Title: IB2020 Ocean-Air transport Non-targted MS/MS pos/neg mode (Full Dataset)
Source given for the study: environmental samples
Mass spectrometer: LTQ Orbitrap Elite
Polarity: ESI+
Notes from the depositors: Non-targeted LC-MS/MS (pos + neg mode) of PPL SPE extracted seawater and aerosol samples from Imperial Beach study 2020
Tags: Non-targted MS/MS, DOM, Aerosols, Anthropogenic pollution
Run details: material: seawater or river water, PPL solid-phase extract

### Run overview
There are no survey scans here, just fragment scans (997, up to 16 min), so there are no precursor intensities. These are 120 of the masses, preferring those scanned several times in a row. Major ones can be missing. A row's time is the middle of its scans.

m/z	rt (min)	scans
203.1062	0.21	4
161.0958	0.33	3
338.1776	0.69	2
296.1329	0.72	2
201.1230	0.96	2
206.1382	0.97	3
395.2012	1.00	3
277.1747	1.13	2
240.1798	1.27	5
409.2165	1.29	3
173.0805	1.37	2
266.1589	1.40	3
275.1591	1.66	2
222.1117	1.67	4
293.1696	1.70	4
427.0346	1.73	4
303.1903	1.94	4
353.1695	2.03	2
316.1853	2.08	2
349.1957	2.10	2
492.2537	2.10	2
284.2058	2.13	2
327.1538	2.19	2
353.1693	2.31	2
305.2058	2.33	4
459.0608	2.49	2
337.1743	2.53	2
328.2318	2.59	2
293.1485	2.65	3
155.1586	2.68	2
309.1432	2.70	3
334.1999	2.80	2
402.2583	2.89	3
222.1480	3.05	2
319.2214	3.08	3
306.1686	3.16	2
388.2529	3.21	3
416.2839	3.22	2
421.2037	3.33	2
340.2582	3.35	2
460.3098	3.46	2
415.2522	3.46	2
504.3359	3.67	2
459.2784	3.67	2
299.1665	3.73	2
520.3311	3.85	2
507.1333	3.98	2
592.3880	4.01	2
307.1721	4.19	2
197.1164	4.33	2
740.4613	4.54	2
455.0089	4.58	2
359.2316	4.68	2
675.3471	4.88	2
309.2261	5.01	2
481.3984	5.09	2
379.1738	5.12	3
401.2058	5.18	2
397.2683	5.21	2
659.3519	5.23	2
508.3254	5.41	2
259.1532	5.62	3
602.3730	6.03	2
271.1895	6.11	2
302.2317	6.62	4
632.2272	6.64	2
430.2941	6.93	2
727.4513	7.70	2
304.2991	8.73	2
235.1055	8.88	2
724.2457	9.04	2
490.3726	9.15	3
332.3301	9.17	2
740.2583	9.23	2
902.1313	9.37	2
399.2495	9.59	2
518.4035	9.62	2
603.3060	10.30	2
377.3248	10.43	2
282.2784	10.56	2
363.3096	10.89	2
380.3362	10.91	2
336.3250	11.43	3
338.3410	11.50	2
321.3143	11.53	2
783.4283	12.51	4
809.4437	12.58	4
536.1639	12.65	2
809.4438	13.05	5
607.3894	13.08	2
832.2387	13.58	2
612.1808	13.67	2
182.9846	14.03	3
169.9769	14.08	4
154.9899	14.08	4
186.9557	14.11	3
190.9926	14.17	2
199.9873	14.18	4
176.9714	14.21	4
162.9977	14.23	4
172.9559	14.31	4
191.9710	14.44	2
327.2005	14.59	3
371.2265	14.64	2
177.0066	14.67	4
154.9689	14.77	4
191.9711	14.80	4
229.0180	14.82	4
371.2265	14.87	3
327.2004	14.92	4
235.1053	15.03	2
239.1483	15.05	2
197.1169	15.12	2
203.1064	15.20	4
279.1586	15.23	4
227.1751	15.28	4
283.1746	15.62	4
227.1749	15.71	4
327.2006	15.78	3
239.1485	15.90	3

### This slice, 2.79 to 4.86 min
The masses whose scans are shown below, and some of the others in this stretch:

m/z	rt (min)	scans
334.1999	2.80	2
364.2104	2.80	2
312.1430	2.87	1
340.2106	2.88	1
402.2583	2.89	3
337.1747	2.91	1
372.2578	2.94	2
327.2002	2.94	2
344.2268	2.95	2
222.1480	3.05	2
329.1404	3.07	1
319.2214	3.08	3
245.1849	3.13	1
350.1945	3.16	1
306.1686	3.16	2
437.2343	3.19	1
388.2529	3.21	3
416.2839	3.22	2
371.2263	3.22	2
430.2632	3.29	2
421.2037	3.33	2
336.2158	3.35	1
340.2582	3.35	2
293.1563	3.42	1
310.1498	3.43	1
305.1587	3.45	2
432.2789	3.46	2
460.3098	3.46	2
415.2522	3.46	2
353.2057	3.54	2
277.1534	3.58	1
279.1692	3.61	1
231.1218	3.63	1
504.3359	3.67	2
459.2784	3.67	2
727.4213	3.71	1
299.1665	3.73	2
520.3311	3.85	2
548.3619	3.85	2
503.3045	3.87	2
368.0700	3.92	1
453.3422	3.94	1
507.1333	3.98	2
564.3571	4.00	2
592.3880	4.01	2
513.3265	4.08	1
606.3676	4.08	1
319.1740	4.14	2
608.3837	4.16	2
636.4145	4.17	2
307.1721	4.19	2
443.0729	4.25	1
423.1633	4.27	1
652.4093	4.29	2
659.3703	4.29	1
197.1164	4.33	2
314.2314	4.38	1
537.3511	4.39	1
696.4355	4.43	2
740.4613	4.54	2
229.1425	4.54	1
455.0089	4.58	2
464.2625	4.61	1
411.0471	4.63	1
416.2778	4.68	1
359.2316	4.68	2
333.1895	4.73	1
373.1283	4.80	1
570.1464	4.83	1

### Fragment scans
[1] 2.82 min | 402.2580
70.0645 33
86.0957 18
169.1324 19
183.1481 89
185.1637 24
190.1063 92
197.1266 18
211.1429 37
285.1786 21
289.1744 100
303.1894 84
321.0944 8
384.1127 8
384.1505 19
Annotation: Likely formula C19H35N3O6 ([M+H]+, ion C19H36N3O6+). Class: Polypeptides.
Annotated peaks:
- m/z 70.0645 C4H8N+
- m/z 86.0957 C5H12N+
- m/z 169.1324 C9H17N2O+
- m/z 183.1481 C10H19N2O+
- m/z 185.1637 C10H21N2O+
- m/z 190.1063 C8H16NO4+
- m/z 197.1266 C10H17N2O2+
- m/z 211.1429 C11H19N2O2+ (C8H17NO4 lost)
- m/z 285.1786 C14H25N2O4+ (C5H11NO2 lost)
- m/z 289.1744 C13H25N2O5+ (C6H11NO lost)
- m/z 303.1894 C14H27N2O5+ (C5H9NO lost)

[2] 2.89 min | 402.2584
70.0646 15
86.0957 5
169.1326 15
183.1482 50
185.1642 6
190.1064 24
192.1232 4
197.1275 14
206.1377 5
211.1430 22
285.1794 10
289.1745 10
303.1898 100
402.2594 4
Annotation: Likely formula C19H35N3O6 ([M+H]+, ion C19H36N3O6+). Class: Polypeptides.
Annotated peaks:
- m/z 70.0646 C4H8N+
- m/z 86.0957 C5H12N+
- m/z 169.1326 C9H17N2O+
- m/z 183.1482 C10H19N2O+
- m/z 185.1642 C10H21N2O+
- m/z 190.1064 C8H16NO4+
- m/z 197.1275 C10H17N2O2+
- m/z 206.1377 C9H20NO4+ (C10H16N2O2 lost)
- m/z 211.1430 C11H19N2O2+ (C8H17NO4 lost)
- m/z 285.1794 C14H25N2O4+ (C5H11NO2 lost)
- m/z 289.1745 C13H25N2O5+ (C6H11NO lost)
- m/z 303.1898 C14H27N2O5+ (C5H9NO lost)
- m/z 402.2594 C19H36N3O6+ (precursor)

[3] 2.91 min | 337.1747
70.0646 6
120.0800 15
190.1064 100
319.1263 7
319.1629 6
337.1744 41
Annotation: Likely formula C17H24N2O5 ([M+H]+, ion C17H25N2O5+). Class: Carboxylic acids and derivatives.
Annotated peaks:
- m/z 70.0646 C4H8N+
- m/z 120.0800 C8H10N+
- m/z 190.1064 C8H16NO4+ (C9H9NO lost)
- m/z 319.1629 C17H23N2O4+ (H2O lost)
- m/z 337.1744 C17H25N2O5+ (precursor)
Candidates for C17H24N2O5 [M+H]+, with the chance of each:
- NC(Cc1ccccc1)C(=O)N1CCCC1C(=O)OCC(O)CO (in silico), p=0.23
- not listed, p=0.77

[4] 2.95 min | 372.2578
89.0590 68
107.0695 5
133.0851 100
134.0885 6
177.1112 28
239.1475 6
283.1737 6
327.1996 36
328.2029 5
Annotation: Likely formula C16H34O8 ([M+NH4]+, ion C16H38NO8+). Class: Organooxygen compounds.
Annotated peaks:
- m/z 89.0590 C4H9O2+
- m/z 107.0695 C4H11O3+
- m/z 133.0851 C6H13O3+
- m/z 177.1112 C8H17O4+
- m/z 239.1475 C10H23O6+ (C6H15NO2 lost)
- m/z 283.1737 C12H27O7+ (C4H11NO lost)
- m/z 327.1996 C14H31O8+ (C2H7N lost)

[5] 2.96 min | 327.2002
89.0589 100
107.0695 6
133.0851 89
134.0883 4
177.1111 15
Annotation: Composition C14H31O8+; not identified further. Class: Organooxygen compounds.
Annotated peaks:
- m/z 89.0589 C4H9O2+
- m/z 107.0695 C4H11O3+
- m/z 133.0851 C6H13O3+ (C8H18O5 lost)
- m/z 177.1111 C8H17O4+ (C6H14O4 lost)

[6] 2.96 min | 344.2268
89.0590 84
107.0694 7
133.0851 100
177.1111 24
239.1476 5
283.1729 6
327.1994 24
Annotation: C14H30O8, seen as [M+NH4]+; assigned to heptaethylene glycol, OCCOCCOCCOCCOCCOCCOCCO. Class: Organooxygen compounds.
Annotated peaks:
- m/z 89.0590 C4H9O2+ from *CCOCCO
- m/z 107.0694 C4H11O3+ from *OCCOCCO
- m/z 133.0851 C6H13O3+ from *CCOCCOCCO
- m/z 177.1111 C8H17O4+ from *CCOCCOCCOCCO
- m/z 239.1476 C10H23O6+ from *OCCOCCOCCOCCOCCO
- m/z 283.1729 C12H27O7+ from *OCCOCCOCCOCCOCCOCCO
- m/z 327.1994 C14H31O8+ (NH3 lost)
Candidates for C14H30O8 [M+NH4]+, with the chance of each:
- heptaethylene glycol, OCCOCCOCCOCCOCCOCCOCCO, p=0.96
- not listed, p=0.04

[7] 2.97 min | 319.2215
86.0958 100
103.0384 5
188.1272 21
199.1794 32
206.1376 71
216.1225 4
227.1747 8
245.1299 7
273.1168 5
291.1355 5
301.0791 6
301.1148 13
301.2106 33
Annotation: Likely formula C15H30N2O5 ([M+H]+, ion C15H31N2O5+). Class: Carboxylic acids and derivatives.
Annotated peaks:
- m/z 86.0958 C5H12N+
- m/z 103.0384 C4H7O3+
- m/z 188.1272 C9H18NO3+ (C6H13NO2 lost)
- m/z 199.1794 C11H23N2O+ (C4H8O4 lost)
- m/z 206.1376 C9H20NO4+ (C6H11NO lost)
- m/z 216.1225 C10H18NO4+ (C5H13NO lost)
- m/z 227.1747 C12H23N2O2+ (C3H8O3 lost)
- m/z 301.2106 C15H29N2O4+ (H2O lost)

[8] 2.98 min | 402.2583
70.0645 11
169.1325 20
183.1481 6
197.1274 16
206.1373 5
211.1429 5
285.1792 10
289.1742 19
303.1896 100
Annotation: Likely formula C19H35N3O6 ([M+H]+, ion C19H36N3O6+). Class: Polypeptides.
Annotated peaks:
- m/z 70.0645 C4H8N+
- m/z 169.1325 C9H17N2O+
- m/z 183.1481 C10H19N2O+
- m/z 197.1274 C10H17N2O2+
- m/z 206.1373 C9H20NO4+ (C10H16N2O2 lost)
- m/z 211.1429 C11H19N2O2+ (C8H17NO4 lost)
- m/z 285.1792 C14H25N2O4+ (C5H11NO2 lost)
- m/z 289.1742 C13H25N2O5+ (C6H11NO lost)
- m/z 303.1896 C14H27N2O5+ (C5H9NO lost)

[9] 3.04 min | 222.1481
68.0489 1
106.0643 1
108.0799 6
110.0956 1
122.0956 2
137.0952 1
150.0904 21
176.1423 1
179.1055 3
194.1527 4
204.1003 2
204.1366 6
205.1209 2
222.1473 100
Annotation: Composition C13H20NO2+; not identified further.
Annotated peaks:
- m/z 68.0489 C4H6N+ (C9H14O2 lost)
- m/z 106.0643 C7H8N+ (C6H12O2 lost)
- m/z 108.0799 C7H10N+ (C6H10O2 lost)
- m/z 110.0956 C7H12N+ (C6H8O2 lost)
- m/z 122.0956 C8H12N+ (C5H8O2 lost)
- m/z 137.0952 C9H13O+ (C4H7NO lost)
- m/z 150.0904 C9H12NO+ (C4H8O lost)
- m/z 176.1423 C12H18N+ (CH2O2 lost)
- m/z 179.1055 C11H15O2+ (C2H5N lost)
- m/z 194.1527 C12H20NO+ (CO lost)
- m/z 204.1366 C13H18NO+ (H2O lost)
- m/z 205.1209 C13H17O2+ (NH3 lost)
- m/z 222.1473 C13H20NO2+ (precursor)

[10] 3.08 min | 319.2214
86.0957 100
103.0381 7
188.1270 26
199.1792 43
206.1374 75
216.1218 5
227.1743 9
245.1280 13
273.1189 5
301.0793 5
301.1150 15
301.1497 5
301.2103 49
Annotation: Likely formula C15H30N2O5 ([M+H]+, ion C15H31N2O5+). Class: Carboxylic acids and derivatives.
Annotated peaks:
- m/z 86.0957 C5H12N+
- m/z 103.0381 C4H7O3+
- m/z 188.1270 C9H18NO3+ (C6H13NO2 lost)
- m/z 199.1792 C11H23N2O+ (C4H8O4 lost)
- m/z 206.1374 C9H20NO4+ (C6H11NO lost)
- m/z 216.1218 C10H18NO4+ (C5H13NO lost)
- m/z 227.1743 C12H23N2O2+ (C3H8O3 lost)
- m/z 301.2103 C15H29N2O4+ (H2O lost)

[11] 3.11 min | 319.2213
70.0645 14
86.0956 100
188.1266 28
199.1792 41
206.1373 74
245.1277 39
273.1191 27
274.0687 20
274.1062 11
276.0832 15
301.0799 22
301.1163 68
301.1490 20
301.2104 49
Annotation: Likely formula C15H30N2O5 ([M+H]+, ion C15H31N2O5+). Class: Carboxylic acids and derivatives.
Annotated peaks:
- m/z 70.0645 C4H8N+
- m/z 86.0956 C5H12N+
- m/z 188.1266 C9H18NO3+ (C6H13NO2 lost)
- m/z 199.1792 C11H23N2O+ (C4H8O4 lost)
- m/z 206.1373 C9H20NO4+ (C6H11NO lost)
- m/z 301.2104 C15H29N2O4+ (H2O lost)

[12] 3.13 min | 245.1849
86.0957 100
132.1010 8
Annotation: [M+H]+ of C12H24N2O3; a weak lead is Leucylleucine, CC(C)CC(N)C(=O)NC(CC(C)C)C(=O)O or something close to it. Class: Carboxylic acids and derivatives.
Annotated peaks:
- m/z 86.0957 C5H12N+ (C7H13NO3 lost)
- m/z 132.1010 C6H14NO2+ (C6H11NO lost)

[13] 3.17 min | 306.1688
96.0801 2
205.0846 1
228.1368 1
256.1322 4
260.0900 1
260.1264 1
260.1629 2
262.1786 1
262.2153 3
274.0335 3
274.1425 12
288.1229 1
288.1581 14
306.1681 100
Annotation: Likely formula C17H23NO4 ([M+H]+, ion C17H24NO4+).
Annotated peaks:
- m/z 96.0801 C6H10N+
- m/z 205.0846 C12H13O3+ (C5H11NO lost)
- m/z 228.1368 C15H18NO+ (C2H6O3 lost)
- m/z 256.1322 C16H18NO2+
- m/z 260.1264 C15H18NO3+ (C2H6O lost)
- m/z 260.1629 C16H22NO2+ (CH2O2 lost)
- m/z 262.1786 C16H24NO2+ (CO2 lost)
- m/z 274.1425 C16H20NO3+ (CH4O lost)
- m/z 288.1581 C17H22NO3+ (H2O lost)
- m/z 306.1681 C17H24NO4+ (precursor)
Candidates for C17H23NO4 [M+H]+, with the chance of each:
- COC1CC=C2CCN3CCCC4(O)COC(=O)C=C4C23C1, p=0.21
- COC1CC=C2CCN3CCCC4(CO)OC(=O)C=C4C23C1, p=0.06
- CCC1=CC2CC3(OC(=O)C=C13)C1CCC(C(OC)OC)N21, p=0.04
- COC(=O)CCC1CC2=CC(=O)OC23CC1N1CCCCC13 (in silico), p=0.03
- not listed, p=0.66

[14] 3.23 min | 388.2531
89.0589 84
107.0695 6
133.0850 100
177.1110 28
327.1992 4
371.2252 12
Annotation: [M+NH4]+ of C16H34O9, probably Octaethylene glycol, OCCOCCOCCOCCOCCOCCOCCOCCO. Class: Organooxygen compounds.
Annotated peaks:
- m/z 89.0589 C4H9O2+ from *CCOCCO
- m/z 107.0695 C4H11O3+ from *OCCOCCO
- m/z 133.0850 C6H13O3+ from *CCOCCOCCO
- m/z 177.1110 C8H17O4+ from *CCOCCOCCOCCO
- m/z 327.1992 C14H31O8+ from *OCCOCCOCCOCCOCCOCCOCCO
- m/z 371.2252 C16H35O9+ (NH3 lost)
Candidates for C16H34O9 [M+NH4]+, with the chance of each:
- Octaethylene glycol, OCCOCCOCCOCCOCCOCCOCCOCCO, p=0.89
- not listed, p=0.11

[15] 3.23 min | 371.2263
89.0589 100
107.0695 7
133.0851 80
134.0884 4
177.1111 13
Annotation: Appears at about the same time as scan 14, and the two masses fit one molecule, C16H34O9, as [M+NH4]+ there and [M+H]+ here. So this ion is probably C16H35O9+.
Annotated peaks:
- m/z 89.0589 C4H9O2+
- m/z 107.0695 C4H11O3+
- m/z 133.0851 C6H13O3+
- m/z 177.1111 C8H17O4+ (C8H18O5 lost)

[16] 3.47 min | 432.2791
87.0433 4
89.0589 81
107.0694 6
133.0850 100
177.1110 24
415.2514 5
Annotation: [M+NH4]+ of C18H38O10, probably Nonaethylene glycol, OCCOCCOCCOCCOCCOCCOCCOCCOCCO. Class: Organooxygen compounds.
Annotated peaks:
- m/z 87.0433 C4H7O2+
- m/z 89.0589 C4H9O2+ from *CCOCCO
- m/z 107.0694 C4H11O3+ from *OCCOCCO
- m/z 133.0850 C6H13O3+ from *CCOCCOCCO
- m/z 177.1110 C8H17O4+ from *CCOCCOCCOCCO
- m/z 415.2514 C18H39O10+ (NH3 lost)
Candidates for C18H38O10 [M+NH4]+, with the chance of each:
- Nonaethylene glycol, OCCOCCOCCOCCOCCOCCOCCOCCOCCO, p=0.88
- not listed, p=0.12

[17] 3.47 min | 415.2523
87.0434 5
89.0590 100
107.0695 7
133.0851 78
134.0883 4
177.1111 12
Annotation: Comes out with scan 16, and the two masses fit one molecule, C18H38O10, as [M+NH4]+ there and [M+H]+ here. Tentative: Nonaethylene glycol (C18H38O10, [M+H]+), OCCOCCOCCOCCOCCOCCOCCOCCOCCO, or a close isomer. (Organooxygen compounds).
Annotated peaks:
- m/z 87.0434 C4H7O2+
- m/z 89.0590 C4H9O2+
- m/z 107.0695 C4H11O3+
- m/z 133.0851 C6H13O3+
- m/z 177.1111 C8H17O4+

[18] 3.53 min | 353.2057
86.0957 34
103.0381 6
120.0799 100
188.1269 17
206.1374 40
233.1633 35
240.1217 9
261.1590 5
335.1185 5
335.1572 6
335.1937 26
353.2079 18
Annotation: Likely formula C18H28N2O5 ([M+H]+, ion C18H29N2O5+). Class: Carboxylic acids and derivatives.
Annotated peaks:
- m/z 86.0957 C5H12N+
- m/z 103.0381 C4H7O3+
- m/z 120.0799 C8H10N+
- m/z 188.1269 C9H18NO3+ (C9H11NO2 lost)
- m/z 206.1374 C9H20NO4+ (C9H9NO lost)
- m/z 233.1633 C14H21N2O+ (C4H8O4 lost)
- m/z 240.1217 C12H18NO4+ (C6H11NO lost)
- m/z 261.1590 C15H21N2O2+ (C3H8O3 lost)
- m/z 335.1937 C18H27N2O4+ (H2O lost)
- m/z 353.2079 C18H29N2O5+ (precursor)

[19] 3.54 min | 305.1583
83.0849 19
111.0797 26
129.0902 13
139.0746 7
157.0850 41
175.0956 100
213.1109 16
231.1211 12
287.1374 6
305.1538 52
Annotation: Tentative formulas, best first: C14H25O7+ 0.83. If right, neutral C14H24O7, [M+H]+. Assuming C14H25O7+: fragment formulas: 231.1211 C11H19O5+, 213.1109 C11H17O4+, 175.0956 C8H15O4+, 157.0850 C8H13O3+, 139.0746 C8H11O2+, 129.0902 C7H13O2+, 111.0797 C7H11O+, 83.0849 C6H11+. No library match.

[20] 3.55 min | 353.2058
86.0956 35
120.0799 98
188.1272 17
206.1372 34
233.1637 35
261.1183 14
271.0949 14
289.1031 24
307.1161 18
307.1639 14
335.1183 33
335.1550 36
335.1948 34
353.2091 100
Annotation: Likely formula C18H28N2O5 ([M+H]+, ion C18H29N2O5+). Class: Carboxylic acids and derivatives.
Annotated peaks:
- m/z 86.0956 C5H12N+
- m/z 120.0799 C8H10N+
- m/z 188.1272 C9H18NO3+ (C9H11NO2 lost)
- m/z 206.1372 C9H20NO4+ (C9H9NO lost)
- m/z 233.1637 C14H21N2O+ (C4H8O4 lost)
- m/z 307.1639 C16H23N2O4+ (C2H6O lost)
- m/z 335.1948 C18H27N2O4+ (H2O lost)

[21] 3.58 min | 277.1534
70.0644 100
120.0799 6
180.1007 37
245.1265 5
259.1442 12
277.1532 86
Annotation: [M+H]+ of C15H20N2O3; probably COC(=O)C(Cc1ccccc1)NC(=O)C1CCCN1 or a near isomer. Class: Carboxylic acids and derivatives.
Annotated peaks:
- m/z 70.0644 C4H8N+
- m/z 120.0799 C8H10N+ (C7H11NO3 lost)
- m/z 180.1007 C10H14NO2+ (C5H7NO lost)
- m/z 245.1265 C14H17N2O2+ (CH4O lost)
- m/z 277.1532 C15H21N2O3+ (precursor)

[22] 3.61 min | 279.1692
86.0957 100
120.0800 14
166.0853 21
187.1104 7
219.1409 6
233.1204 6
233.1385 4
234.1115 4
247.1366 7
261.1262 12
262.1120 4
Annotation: [M+H]+ of C15H22N2O3; a weak lead is H-Leu-Phe-OH, CC(C)CC(N)C(=O)NC(Cc1ccccc1)C(=O)O or something close to it. Class: Carboxylic acids and derivatives. A better scan would help confirm this.
Annotated peaks:
- m/z 86.0957 C5H12N+ (C10H11NO3 lost)
- m/z 120.0800 C8H10N+ (C7H13NO3 lost)
- m/z 166.0853 C9H12NO2+ (C6H11NO lost)
- m/z 187.1104 C13H15O+ (C2H8N2O2 lost)
- m/z 234.1115 C13H16NO3+ (C2H7N lost)
Candidates for C15H22N2O3 [M+H]+, with the chance of each:
- H-Leu-Phe-OH, CC(C)CC(N)C(=O)NC(Cc1ccccc1)C(=O)O, p=0.43
- H-Ile-Phe, CCC(C)C(N)C(=O)NC(Cc1ccccc1)C(=O)O, p=0.05
- not listed, p=0.52

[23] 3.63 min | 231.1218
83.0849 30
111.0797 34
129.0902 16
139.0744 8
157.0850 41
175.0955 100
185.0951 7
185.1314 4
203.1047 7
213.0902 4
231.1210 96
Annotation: Composition C11H19O5+; not identified further.
Annotated peaks:
- m/z 83.0849 C6H11+ (C5H8O5 lost)
- m/z 111.0797 C7H11O+ (C4H8O4 lost)
- m/z 129.0902 C7H13O2+ (C4H6O3 lost)
- m/z 139.0744 C8H11O2+ (C3H8O3 lost)
- m/z 157.0850 C8H13O3+ (C3H6O2 lost)
- m/z 175.0955 C8H15O4+ (C3H4O lost)
- m/z 231.1210 C11H19O5+ (precursor)
Candidates for C11H18O5 [M+H]+, with the chance of each:
- 8-(oxiran-2-ylmethoxy)-8-oxooctanoic acid, O=C(O)CCCCCCC(=O)OCC1CO1, p=0.26
- not listed, p=0.74

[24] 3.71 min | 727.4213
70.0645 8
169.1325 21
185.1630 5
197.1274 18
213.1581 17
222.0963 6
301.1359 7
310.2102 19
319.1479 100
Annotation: Fragments with one fitting formula: 169.1325 C9H17N2O+, 70.0645 C4H8N+. Formula: undetermined. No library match.

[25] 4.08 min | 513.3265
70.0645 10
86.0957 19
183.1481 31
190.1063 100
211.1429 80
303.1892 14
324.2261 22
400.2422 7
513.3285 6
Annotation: Tentative formulas, best first: C25H45N4O7+ 0.51. If right, neutral C25H44N4O7, [M+H]+. Assuming C25H45N4O7+: assigned product ions: 400.2422 C19H34N3O6+, 324.2261 C17H30N3O3+, 303.1892 C14H27N2O5+, 211.1429 C11H19N2O2+, 190.1063 C8H16NO4+, 183.1481 C10H19N2O+, 86.0957 C5H12N+, 70.0645 C4H8N+. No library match.

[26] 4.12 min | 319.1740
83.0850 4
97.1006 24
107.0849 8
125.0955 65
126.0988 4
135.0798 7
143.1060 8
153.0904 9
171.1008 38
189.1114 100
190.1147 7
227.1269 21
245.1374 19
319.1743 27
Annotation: Likely formula C15H26O7 ([M+H]+, ion C15H27O7+).
Annotated peaks:
- m/z 83.0850 C6H11+
- m/z 97.1006 C7H13+
- m/z 107.0849 C8H11+
- m/z 125.0955 C8H13O+ (C7H14O6 lost)
- m/z 135.0798 C9H11O+
- m/z 143.1060 C8H15O2+ (C7H12O5 lost)
- m/z 153.0904 C9H13O2+ (C6H14O5 lost)
- m/z 171.1008 C9H15O3+ (C6H12O4 lost)
- m/z 189.1114 C9H17O4+ (C6H10O3 lost)
- m/z 227.1269 C12H19O4+ (C3H8O3 lost)
- m/z 245.1374 C12H21O5+ (C3H6O2 lost)
- m/z 319.1743 C15H27O7+ (precursor)

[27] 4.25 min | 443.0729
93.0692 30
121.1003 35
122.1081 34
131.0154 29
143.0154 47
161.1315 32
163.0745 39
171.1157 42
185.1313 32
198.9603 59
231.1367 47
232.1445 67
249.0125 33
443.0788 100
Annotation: Fragments with one fitting formula: 171.1157 C13H15+, 161.1315 C12H17+, 121.1003 C9H13+, 93.0692 C7H9+. Formula: undetermined. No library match.

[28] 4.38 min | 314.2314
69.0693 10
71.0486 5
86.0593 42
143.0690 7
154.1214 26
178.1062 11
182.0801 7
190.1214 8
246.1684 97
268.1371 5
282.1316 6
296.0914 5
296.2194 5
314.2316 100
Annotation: Tentative composition C17H32NO4+.
Annotated peaks:
- m/z 69.0693 C5H9+
- m/z 71.0486 C4H7O+
- m/z 86.0593 C4H8NO+
- m/z 143.0690 C7H11O3+ (C10H21NO lost)
- m/z 154.1214 C9H16NO+ (C8H16O3 lost)
- m/z 178.1062 C7H16NO4+ (C10H16 lost)
- m/z 246.1684 C12H24NO4+ (C5H8 lost)
- m/z 296.2194 C17H30NO3+ (H2O lost)
- m/z 314.2316 C17H32NO4+ (precursor)

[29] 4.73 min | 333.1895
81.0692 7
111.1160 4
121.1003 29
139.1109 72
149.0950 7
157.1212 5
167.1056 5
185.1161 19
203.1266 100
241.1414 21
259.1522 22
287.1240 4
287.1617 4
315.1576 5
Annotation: Likely formula C16H28O7 ([M+H]+, ion C16H29O7+).
Annotated peaks:
- m/z 81.0692 C6H9+
- m/z 111.1160 C8H15+
- m/z 121.1003 C9H13+
- m/z 139.1109 C9H15O+ (C7H14O6 lost)
- m/z 149.0950 C10H13O+
- m/z 157.1212 C9H17O2+ (C7H12O5 lost)
- m/z 167.1056 C10H15O2+ (C6H14O5 lost)
- m/z 185.1161 C10H17O3+ (C6H12O4 lost)
- m/z 203.1266 C10H19O4+ (C6H10O3 lost)
- m/z 241.1414 C13H21O4+ (C3H8O3 lost)
- m/z 259.1522 C13H23O5+ (C3H6O2 lost)

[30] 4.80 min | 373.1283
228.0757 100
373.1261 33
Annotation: [M+H]+ of C21H16N4O3, probably Alantrypinone, CC12NC(=O)C(CC13C(=O)Nc1ccccc13)n1c2nc2ccccc2c1=O.
Annotated peaks:
- m/z 228.0757 C12H10N3O2+ (C9H7NO lost)
- m/z 373.1261 C21H17N4O3+ (precursor)
Candidates for C21H16N4O3 [M+H]+, with the chance of each:
- Alantrypinone, CC12NC(=O)C(CC13C(=O)Nc1ccccc13)n1c2nc2ccccc2c1=O, p=0.77
- not listed, p=0.23

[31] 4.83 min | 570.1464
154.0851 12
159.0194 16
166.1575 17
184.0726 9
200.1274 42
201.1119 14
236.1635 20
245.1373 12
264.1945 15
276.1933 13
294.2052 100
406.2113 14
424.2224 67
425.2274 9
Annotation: Fragments with one fitting formula: 166.1575 C11H20N+, 154.0851 C8H12NO2+. Formula: undetermined. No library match.

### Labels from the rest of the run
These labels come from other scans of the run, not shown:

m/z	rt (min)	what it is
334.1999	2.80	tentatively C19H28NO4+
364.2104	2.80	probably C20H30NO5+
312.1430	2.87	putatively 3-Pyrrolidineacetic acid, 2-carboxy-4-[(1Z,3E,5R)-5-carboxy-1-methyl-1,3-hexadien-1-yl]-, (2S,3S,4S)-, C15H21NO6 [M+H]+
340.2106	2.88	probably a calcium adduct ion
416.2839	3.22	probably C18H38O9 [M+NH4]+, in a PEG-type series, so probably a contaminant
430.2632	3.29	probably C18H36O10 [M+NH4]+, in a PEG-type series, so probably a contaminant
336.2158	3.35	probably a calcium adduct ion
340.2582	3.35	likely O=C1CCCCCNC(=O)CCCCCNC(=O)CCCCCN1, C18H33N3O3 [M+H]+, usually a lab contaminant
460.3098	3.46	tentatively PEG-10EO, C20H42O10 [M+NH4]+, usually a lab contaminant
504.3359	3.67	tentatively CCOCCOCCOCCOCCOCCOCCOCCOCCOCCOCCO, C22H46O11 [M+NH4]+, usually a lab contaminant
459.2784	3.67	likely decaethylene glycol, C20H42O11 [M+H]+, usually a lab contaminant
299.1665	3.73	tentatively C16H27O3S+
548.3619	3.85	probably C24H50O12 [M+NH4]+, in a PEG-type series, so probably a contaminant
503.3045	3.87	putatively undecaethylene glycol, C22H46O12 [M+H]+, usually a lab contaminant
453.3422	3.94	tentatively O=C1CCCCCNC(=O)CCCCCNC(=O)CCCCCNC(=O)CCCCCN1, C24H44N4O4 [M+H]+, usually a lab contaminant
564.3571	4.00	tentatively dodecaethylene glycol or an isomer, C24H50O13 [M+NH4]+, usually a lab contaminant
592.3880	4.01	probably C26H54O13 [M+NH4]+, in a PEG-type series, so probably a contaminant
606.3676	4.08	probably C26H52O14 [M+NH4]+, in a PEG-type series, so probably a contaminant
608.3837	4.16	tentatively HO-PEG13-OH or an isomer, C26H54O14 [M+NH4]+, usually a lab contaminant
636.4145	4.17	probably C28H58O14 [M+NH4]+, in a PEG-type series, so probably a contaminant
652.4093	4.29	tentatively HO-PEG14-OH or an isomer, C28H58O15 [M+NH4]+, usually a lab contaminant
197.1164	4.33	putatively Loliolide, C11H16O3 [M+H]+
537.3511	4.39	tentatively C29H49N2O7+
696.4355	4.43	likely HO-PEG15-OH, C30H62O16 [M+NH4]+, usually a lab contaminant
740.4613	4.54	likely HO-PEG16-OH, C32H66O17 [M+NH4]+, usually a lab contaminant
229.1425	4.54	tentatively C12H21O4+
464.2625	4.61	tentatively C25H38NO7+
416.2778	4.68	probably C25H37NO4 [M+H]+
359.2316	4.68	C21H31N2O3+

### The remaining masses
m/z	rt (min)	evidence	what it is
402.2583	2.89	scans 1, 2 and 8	probably C19H35N3O6 [M+H]+
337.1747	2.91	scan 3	probably C17H24N2O5 [M+H]+
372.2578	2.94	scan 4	probably C16H34O8 [M+NH4]+, in a PEG-type series, so probably a contaminant
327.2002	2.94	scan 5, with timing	probably [M+H]+ of the molecule that gives 344.2268 (heptaethylene glycol), usually a lab contaminant
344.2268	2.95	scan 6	heptaethylene glycol, C14H30O8 [M+NH4]+, usually a lab contaminant
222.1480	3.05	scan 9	C13H20NO2+
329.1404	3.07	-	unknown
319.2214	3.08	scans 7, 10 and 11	probably C15H30N2O5 [M+H]+
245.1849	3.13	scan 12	tentatively Leucylleucine or an isomer, C12H24N2O3 [M+H]+
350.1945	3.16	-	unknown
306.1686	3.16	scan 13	probably C17H23NO4 [M+H]+
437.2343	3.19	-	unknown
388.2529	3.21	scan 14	likely Octaethylene glycol, C16H34O9 [M+NH4]+, usually a lab contaminant
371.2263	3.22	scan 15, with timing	probably [M+H]+ of the molecule that gives 388.2529 (likely Octaethylene glycol), usually a lab contaminant
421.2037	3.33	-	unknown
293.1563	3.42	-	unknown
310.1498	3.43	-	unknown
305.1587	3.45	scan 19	unknown
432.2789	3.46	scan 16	likely Nonaethylene glycol, C18H38O10 [M+NH4]+, usually a lab contaminant
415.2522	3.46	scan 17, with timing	probably [M+H]+ of the molecule that gives 432.2789 (likely Nonaethylene glycol), usually a lab contaminant
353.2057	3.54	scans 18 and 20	probably C18H28N2O5 [M+H]+
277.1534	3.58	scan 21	likely COC(=O)C(Cc1ccccc1)NC(=O)C1CCCN1 or an isomer, C15H20N2O3 [M+H]+
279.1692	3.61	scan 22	tentatively H-Leu-Phe-OH or an isomer, C15H22N2O3 [M+H]+
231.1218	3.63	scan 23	C11H19O5+
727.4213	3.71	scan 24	unknown
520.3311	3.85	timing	probably [M+NH4]+ of the molecule that gives 503.3045 (putatively undecaethylene glycol), usually a lab contaminant
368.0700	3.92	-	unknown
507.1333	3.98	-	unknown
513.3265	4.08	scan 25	unknown
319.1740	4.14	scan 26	probably C15H26O7 [M+H]+
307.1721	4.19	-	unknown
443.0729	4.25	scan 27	unknown
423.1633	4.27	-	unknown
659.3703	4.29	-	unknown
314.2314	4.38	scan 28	tentatively C17H32NO4+
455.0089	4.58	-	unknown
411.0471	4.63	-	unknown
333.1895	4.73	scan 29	probably C16H28O7 [M+H]+
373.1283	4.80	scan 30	likely Alantrypinone, C21H16N4O3 [M+H]+
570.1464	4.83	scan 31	unknown

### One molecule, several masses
- At 2.95 min, 2 masses probably come from one molecule, heptaethylene glycol (C14H30O8), usually a lab contaminant: 344.2268 [M+NH4]+ and 327.2002 [M+H]+.
- At 3.21 min, 2 masses probably come from one molecule, likely Octaethylene glycol (C16H34O9), usually a lab contaminant: 388.2529 [M+NH4]+ and 371.2263 [M+H]+.
- At 3.46 min, 2 masses probably come from one molecule, likely Nonaethylene glycol (C18H38O10), usually a lab contaminant: 432.2789 [M+NH4]+ and 415.2522 [M+H]+.
- At 3.87 min, 2 masses probably come from one molecule, putatively undecaethylene glycol (C22H46O12), usually a lab contaminant: 503.3045 [M+H]+ and 520.3311 [M+NH4]+.